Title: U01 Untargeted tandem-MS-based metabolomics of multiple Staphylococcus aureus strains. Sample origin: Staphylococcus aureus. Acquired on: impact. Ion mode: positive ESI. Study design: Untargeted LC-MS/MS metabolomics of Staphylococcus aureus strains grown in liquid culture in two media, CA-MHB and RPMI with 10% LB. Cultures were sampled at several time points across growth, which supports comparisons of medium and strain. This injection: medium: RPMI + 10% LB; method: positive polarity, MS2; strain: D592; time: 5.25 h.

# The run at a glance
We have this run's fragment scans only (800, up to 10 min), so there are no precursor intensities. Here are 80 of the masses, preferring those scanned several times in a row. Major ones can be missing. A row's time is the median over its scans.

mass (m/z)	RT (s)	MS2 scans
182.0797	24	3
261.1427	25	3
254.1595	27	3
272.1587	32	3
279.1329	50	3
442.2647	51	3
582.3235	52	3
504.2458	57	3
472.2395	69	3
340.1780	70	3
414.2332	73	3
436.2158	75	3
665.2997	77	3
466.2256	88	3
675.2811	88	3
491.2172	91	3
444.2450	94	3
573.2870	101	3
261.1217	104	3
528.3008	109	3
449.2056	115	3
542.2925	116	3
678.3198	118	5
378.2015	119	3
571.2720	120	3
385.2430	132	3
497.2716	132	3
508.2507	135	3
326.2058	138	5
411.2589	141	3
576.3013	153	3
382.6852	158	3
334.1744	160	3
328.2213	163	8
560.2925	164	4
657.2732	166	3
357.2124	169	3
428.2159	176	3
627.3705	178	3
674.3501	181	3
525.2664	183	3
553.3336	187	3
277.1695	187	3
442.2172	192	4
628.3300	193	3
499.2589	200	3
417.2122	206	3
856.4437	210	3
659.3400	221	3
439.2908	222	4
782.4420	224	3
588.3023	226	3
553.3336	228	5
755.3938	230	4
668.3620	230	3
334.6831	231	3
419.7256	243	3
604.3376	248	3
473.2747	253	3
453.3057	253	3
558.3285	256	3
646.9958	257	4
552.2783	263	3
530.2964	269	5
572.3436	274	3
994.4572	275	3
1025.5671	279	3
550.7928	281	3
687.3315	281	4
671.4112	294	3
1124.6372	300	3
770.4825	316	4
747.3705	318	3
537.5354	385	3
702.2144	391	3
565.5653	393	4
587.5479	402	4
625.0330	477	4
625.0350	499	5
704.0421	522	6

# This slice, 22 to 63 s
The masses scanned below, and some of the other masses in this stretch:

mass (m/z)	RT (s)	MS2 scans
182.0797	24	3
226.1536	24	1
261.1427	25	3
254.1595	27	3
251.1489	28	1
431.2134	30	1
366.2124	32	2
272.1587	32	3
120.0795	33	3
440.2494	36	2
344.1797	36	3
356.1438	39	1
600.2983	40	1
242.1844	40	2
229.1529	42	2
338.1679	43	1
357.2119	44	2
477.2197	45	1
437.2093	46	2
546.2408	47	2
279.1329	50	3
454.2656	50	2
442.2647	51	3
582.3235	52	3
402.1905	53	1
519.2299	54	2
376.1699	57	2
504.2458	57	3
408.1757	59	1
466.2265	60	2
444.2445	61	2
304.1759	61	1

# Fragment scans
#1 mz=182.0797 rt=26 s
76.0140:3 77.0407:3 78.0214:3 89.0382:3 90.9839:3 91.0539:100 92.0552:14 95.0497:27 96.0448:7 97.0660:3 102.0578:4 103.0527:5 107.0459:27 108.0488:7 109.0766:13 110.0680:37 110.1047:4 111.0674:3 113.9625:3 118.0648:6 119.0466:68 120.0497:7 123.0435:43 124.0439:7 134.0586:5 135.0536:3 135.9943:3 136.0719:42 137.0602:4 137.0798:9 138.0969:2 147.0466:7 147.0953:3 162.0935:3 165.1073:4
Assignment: The ion is C9H12NO3+. This scan alone may not settle the call.

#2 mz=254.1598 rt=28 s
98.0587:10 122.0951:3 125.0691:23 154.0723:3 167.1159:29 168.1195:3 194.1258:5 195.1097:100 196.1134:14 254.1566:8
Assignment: [M+H]+ of C11H19N5O2; a weak lead is Verpacamide A, NC(N)=NCCCC1NC(=O)C2CCCN2C1=O or something close to it.
Assigned peaks: 98.0587 C5H8NO+

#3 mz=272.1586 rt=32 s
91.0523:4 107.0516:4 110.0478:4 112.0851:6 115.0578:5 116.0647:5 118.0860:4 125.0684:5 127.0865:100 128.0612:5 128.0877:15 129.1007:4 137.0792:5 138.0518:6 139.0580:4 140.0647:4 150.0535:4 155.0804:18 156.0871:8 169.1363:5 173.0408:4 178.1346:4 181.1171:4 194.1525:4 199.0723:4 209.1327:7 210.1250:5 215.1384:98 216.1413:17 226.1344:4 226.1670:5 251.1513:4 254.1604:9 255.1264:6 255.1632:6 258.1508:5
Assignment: Ion C12H22N3O4+, likely [M+H]+ of C12H21N3O4; structure open. Class: Carboxylic acids and derivatives.
Structure candidates for C12H21N3O4 [M+H]+, most likely first: Gly-Pro-Val, CC(C)C(NC(=O)C1CCCN1C(=O)CN)C(=O)O: 0.12 | not listed: 0.88
Assigned peaks: 112.0851 C5H10N3+ | 127.0865 C6H11N2O+ | 137.0792 C5H13O4+ | 155.0804 C7H11N2O2+ | 215.1384 C10H19N2O3+ loss of C2H3NO

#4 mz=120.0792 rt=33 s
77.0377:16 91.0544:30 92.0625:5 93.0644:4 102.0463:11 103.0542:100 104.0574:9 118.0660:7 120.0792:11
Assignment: By mass alone: 103.0542 C8H7+, 91.0544 C7H7+.

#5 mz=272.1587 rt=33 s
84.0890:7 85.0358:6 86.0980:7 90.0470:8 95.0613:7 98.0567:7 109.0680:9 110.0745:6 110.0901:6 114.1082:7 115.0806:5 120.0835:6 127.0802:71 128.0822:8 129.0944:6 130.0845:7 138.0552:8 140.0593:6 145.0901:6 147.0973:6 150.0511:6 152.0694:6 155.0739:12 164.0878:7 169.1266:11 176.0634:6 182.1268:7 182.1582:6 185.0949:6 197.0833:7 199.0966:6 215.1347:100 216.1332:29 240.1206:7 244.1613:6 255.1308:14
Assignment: The ion is C12H22N3O4+. This scan alone may not settle the call. Some main peaks are unassigned, so the spectrum may be mixed.

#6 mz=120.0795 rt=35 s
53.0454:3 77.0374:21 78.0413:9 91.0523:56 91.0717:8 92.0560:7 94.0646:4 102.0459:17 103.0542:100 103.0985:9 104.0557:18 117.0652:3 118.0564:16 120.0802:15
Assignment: The ion is C8H10N+. This scan alone may not settle the call.
Assigned peaks: 77.0374 C6H5+ loss of C2H5N | 94.0646 C6H8N+ loss of C2H2 | 103.0542 C8H7+ loss of NH3 | 120.0802 C8H10N+ (precursor)

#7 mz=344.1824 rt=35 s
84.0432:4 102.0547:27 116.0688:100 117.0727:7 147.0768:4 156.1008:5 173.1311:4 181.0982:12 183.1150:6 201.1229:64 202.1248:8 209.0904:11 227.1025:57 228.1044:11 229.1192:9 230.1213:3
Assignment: [M+H]+ of C15H25N3O6; a weak lead is Glu-Val-Pro, CC(C)C(NC(=O)C(N)CCC(=O)O)C(=O)N1CCCC1C(=O)O or something close to it. Class: Carboxylic acids and derivatives.
Assigned peaks: 102.0547 C4H8NO2+ | 116.0688 C5H10NO2+ | 156.1008 C8H14NO2+ | 183.1150 C14H15+ | 201.1229 C9H17N2O3+ | 209.0904 C10H13N2O3+ | 227.1025 C10H15N2O4+

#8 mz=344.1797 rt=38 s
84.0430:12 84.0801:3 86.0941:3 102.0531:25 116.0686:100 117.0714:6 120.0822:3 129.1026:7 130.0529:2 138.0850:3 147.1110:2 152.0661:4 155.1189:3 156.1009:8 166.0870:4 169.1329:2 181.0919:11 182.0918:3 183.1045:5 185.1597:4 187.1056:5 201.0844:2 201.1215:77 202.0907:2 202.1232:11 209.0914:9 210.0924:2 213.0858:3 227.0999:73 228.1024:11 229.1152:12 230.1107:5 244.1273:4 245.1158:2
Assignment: The ion is C15H26N3O6+. Class: Carboxylic acids and derivatives.
Assigned peaks: 84.0430 C4H6NO+ | 102.0531 C4H8NO2+ | 129.1026 C6H13N2O+ | 152.0661 C3H10N3O4+ | 156.1009 C8H14NO2+ | 187.1056 C8H15N2O3+ | 201.1215 C9H17N2O3+ | 209.0914 C10H13N2O3+ | 227.0999 C10H15N2O4+ | 229.1152 C10H17N2O4+ | 230.1107 C9H16N3O4+

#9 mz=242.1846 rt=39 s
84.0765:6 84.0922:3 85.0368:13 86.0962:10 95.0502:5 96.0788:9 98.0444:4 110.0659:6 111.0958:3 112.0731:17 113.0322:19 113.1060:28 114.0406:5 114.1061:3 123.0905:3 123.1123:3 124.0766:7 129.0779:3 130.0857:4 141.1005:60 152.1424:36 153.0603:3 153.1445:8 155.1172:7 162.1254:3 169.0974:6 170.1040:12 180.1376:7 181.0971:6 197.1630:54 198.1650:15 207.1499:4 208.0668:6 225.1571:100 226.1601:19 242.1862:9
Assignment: Ion C12H24N3O2+, likely [M+H]+ of C12H23N3O2; structure open. Class: Carboxylic acids and derivatives.
Structure candidates for C12H23N3O2 [M+H]+, most likely first: 3-(4-aminobutyl)-6-(2-methylpropyl)piperazine-2,5-dione, CC(C)CC1NC(=O)C(CCCCN)NC1=O: 0.27 | 3-(4-aminobutyl)-6-[(2S)-butan-2-yl]piperazine-2,5-dione, CCC(C)C1NC(=O)C(CCCCN)NC1=O (in silico): 0.08 | not listed: 0.65
Assigned peaks: 86.0962 C5H12N+ | 113.1060 C6H13N2+ | 141.1005 C7H13N2O+ | 152.1424 C10H18N+ loss of C2H6N2O2 | 155.1172 C8H15N2O+ loss of C4H9NO | 169.0974 C8H13N2O2+ loss of C4H11N | 180.1376 C11H18NO+ loss of CH6N2O | 197.1630 C11H21N2O+ loss of CH3NO | 225.1571 C12H21N2O2+ loss of NH3 | 242.1862 C12H24N3O2+ (precursor)

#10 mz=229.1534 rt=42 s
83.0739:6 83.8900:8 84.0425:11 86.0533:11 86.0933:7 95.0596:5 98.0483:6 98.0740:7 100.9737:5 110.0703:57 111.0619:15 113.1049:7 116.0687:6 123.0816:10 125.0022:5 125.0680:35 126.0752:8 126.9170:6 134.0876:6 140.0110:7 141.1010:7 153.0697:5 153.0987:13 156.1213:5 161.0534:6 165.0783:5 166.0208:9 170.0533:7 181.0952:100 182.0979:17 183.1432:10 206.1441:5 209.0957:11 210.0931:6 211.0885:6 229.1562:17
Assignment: The ion is C11H21N2O3+. This scan alone may not settle the call. Some main peaks are unassigned, so the spectrum may be mixed.

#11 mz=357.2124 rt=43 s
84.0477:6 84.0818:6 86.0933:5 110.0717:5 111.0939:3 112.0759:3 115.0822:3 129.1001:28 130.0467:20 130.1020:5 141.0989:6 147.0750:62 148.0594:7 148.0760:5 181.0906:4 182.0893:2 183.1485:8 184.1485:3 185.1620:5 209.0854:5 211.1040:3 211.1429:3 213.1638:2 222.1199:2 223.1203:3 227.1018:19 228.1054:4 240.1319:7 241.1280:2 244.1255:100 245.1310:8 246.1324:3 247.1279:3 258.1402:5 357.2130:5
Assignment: The ion is C16H29N4O5+.

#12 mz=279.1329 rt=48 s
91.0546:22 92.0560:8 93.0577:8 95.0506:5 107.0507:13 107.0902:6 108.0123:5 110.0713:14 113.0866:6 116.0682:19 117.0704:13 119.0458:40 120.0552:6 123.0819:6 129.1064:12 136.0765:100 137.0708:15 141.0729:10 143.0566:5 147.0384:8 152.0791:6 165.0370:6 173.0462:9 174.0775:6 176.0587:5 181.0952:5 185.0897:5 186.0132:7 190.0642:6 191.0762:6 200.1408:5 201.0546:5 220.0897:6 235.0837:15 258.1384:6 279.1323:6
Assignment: Ion formula probably C14H19N2O4+.

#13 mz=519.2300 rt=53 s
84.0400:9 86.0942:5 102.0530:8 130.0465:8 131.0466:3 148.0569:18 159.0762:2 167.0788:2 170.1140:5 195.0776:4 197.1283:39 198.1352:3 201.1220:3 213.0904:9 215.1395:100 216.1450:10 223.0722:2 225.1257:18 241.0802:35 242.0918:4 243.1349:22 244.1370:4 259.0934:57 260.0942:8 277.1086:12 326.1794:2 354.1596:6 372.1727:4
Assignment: Ion C21H35N4O11+, likely [M+H]+ of C21H34N4O11; structure open. Class: Polypeptides. This scan alone may not settle the call.
Assigned peaks: 197.1283 C10H17N2O2+ | 213.0904 C14H13O2+ | 215.1395 C10H19N2O3+ | 225.1257 C16H17O+ | 241.0802 C10H13N2O5+

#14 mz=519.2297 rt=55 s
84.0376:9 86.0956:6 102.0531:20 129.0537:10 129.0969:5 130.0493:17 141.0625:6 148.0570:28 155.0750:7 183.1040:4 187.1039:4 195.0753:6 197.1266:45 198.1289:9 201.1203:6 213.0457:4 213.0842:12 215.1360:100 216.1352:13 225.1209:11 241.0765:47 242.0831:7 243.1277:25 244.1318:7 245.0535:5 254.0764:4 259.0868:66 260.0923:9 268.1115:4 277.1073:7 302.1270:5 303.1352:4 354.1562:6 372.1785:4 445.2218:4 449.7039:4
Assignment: Ion C21H35N4O11+, likely [M+H]+ of C21H34N4O11; structure open.
Structure candidates for C21H34N4O11 [M+H]+, most likely first: CC(C)CC(NC(=O)C(N)CCC(=O)O)C(=O)NC(CCC(=O)O)C(=O)NC(CCC(=O)O)C(=O)O (in silico): 0.10 | CCC(C)C(NC(=O)C(N)CCC(=O)O)C(=O)NC(CCC(=O)O)C(=O)NC(CCC(=O)O)C(=O)O (in silico): 0.03 | not listed: 0.87
Assigned peaks: 86.0956 C5H12N+ | 129.0537 C6H9O3+ | 130.0493 C5H8NO3+ | 195.0753 C9H11N2O3+ | 197.1266 C10H17N2O2+ | 213.0842 C9H13N2O4+ | 225.1209 C11H17N2O3+ | 243.1277 C6H19N4O6+ | 245.0535 C12H9N2O4+

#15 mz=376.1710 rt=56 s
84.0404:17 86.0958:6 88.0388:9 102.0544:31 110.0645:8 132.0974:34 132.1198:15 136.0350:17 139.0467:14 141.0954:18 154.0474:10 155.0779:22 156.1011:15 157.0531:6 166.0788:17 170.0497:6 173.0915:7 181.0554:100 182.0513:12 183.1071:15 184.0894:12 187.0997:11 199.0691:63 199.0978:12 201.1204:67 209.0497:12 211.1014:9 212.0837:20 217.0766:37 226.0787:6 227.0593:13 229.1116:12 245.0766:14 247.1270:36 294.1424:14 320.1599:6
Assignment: The ion is C15H26N3O8+. This scan alone may not settle the call.

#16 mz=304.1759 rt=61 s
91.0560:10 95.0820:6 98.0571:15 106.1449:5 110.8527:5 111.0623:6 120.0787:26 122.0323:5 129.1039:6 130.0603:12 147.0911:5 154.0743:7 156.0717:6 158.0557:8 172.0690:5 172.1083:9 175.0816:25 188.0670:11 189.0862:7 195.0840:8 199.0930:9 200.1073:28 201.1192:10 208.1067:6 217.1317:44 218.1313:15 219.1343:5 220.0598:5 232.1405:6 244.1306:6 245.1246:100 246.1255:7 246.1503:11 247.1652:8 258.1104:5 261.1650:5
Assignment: Likely N=C(N)NCCCC1NC(=O)C(Cc2ccccc2)NC1=O or a close isomer (C15H21N5O2, [M+H]+). Class: Carboxylic acids and derivatives.
Assigned peaks: 130.0603 C4H8N3O2+ | 147.0911 C9H11N2+ | 172.1083 C7H14N3O2+ | 200.1073 C13H14NO+ | 208.1067 C10H14N3O2+ loss of C5H8N2 | 217.1317 C13H17N2O+ loss of C2H5N3O

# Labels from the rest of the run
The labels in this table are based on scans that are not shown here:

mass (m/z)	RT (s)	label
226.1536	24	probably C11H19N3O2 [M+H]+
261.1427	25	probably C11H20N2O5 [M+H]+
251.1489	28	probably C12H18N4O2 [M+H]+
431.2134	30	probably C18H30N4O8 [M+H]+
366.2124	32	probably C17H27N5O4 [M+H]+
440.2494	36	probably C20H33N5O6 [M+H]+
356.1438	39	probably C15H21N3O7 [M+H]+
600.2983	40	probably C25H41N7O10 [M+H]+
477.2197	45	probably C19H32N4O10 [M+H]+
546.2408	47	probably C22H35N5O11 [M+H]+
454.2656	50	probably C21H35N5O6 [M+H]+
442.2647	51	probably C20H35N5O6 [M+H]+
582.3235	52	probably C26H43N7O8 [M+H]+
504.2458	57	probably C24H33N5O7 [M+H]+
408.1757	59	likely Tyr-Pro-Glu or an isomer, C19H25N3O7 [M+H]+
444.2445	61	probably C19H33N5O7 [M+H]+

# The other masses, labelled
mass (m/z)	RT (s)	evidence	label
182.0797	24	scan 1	probably C9H12NO3+
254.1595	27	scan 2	tentatively Verpacamide A or an isomer, C11H19N5O2 [M+H]+
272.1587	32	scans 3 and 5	probably C12H21N3O4 [M+H]+
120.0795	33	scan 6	probably C8H10N+
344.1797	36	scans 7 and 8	tentatively Glu-Val-Pro or an isomer, C15H25N3O6 [M+H]+
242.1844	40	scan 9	probably C12H23N3O2 [M+H]+
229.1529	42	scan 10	probably C11H21N2O3+ (the spectrum may be mixed)
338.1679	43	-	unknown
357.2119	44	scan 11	probably C16H29N4O5+
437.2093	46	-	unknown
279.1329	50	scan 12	tentatively C14H19N2O4+
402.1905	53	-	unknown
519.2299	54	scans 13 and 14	probably C21H34N4O11 [M+H]+
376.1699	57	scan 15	probably C15H26N3O8+
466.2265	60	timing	probably [M+Na]+ of the molecule that gives 444.2445 (C19H33N5O7)
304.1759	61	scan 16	likely N=C(N)NCCCC1NC(=O)C(Cc2ccccc2)NC1=O or an isomer, C15H21N5O2 [M+H]+

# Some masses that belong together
- At 61 s, 2 masses probably come from one molecule, C19H33N5O7: 444.2445 [M+H]+ and 466.2265 [M+Na]+.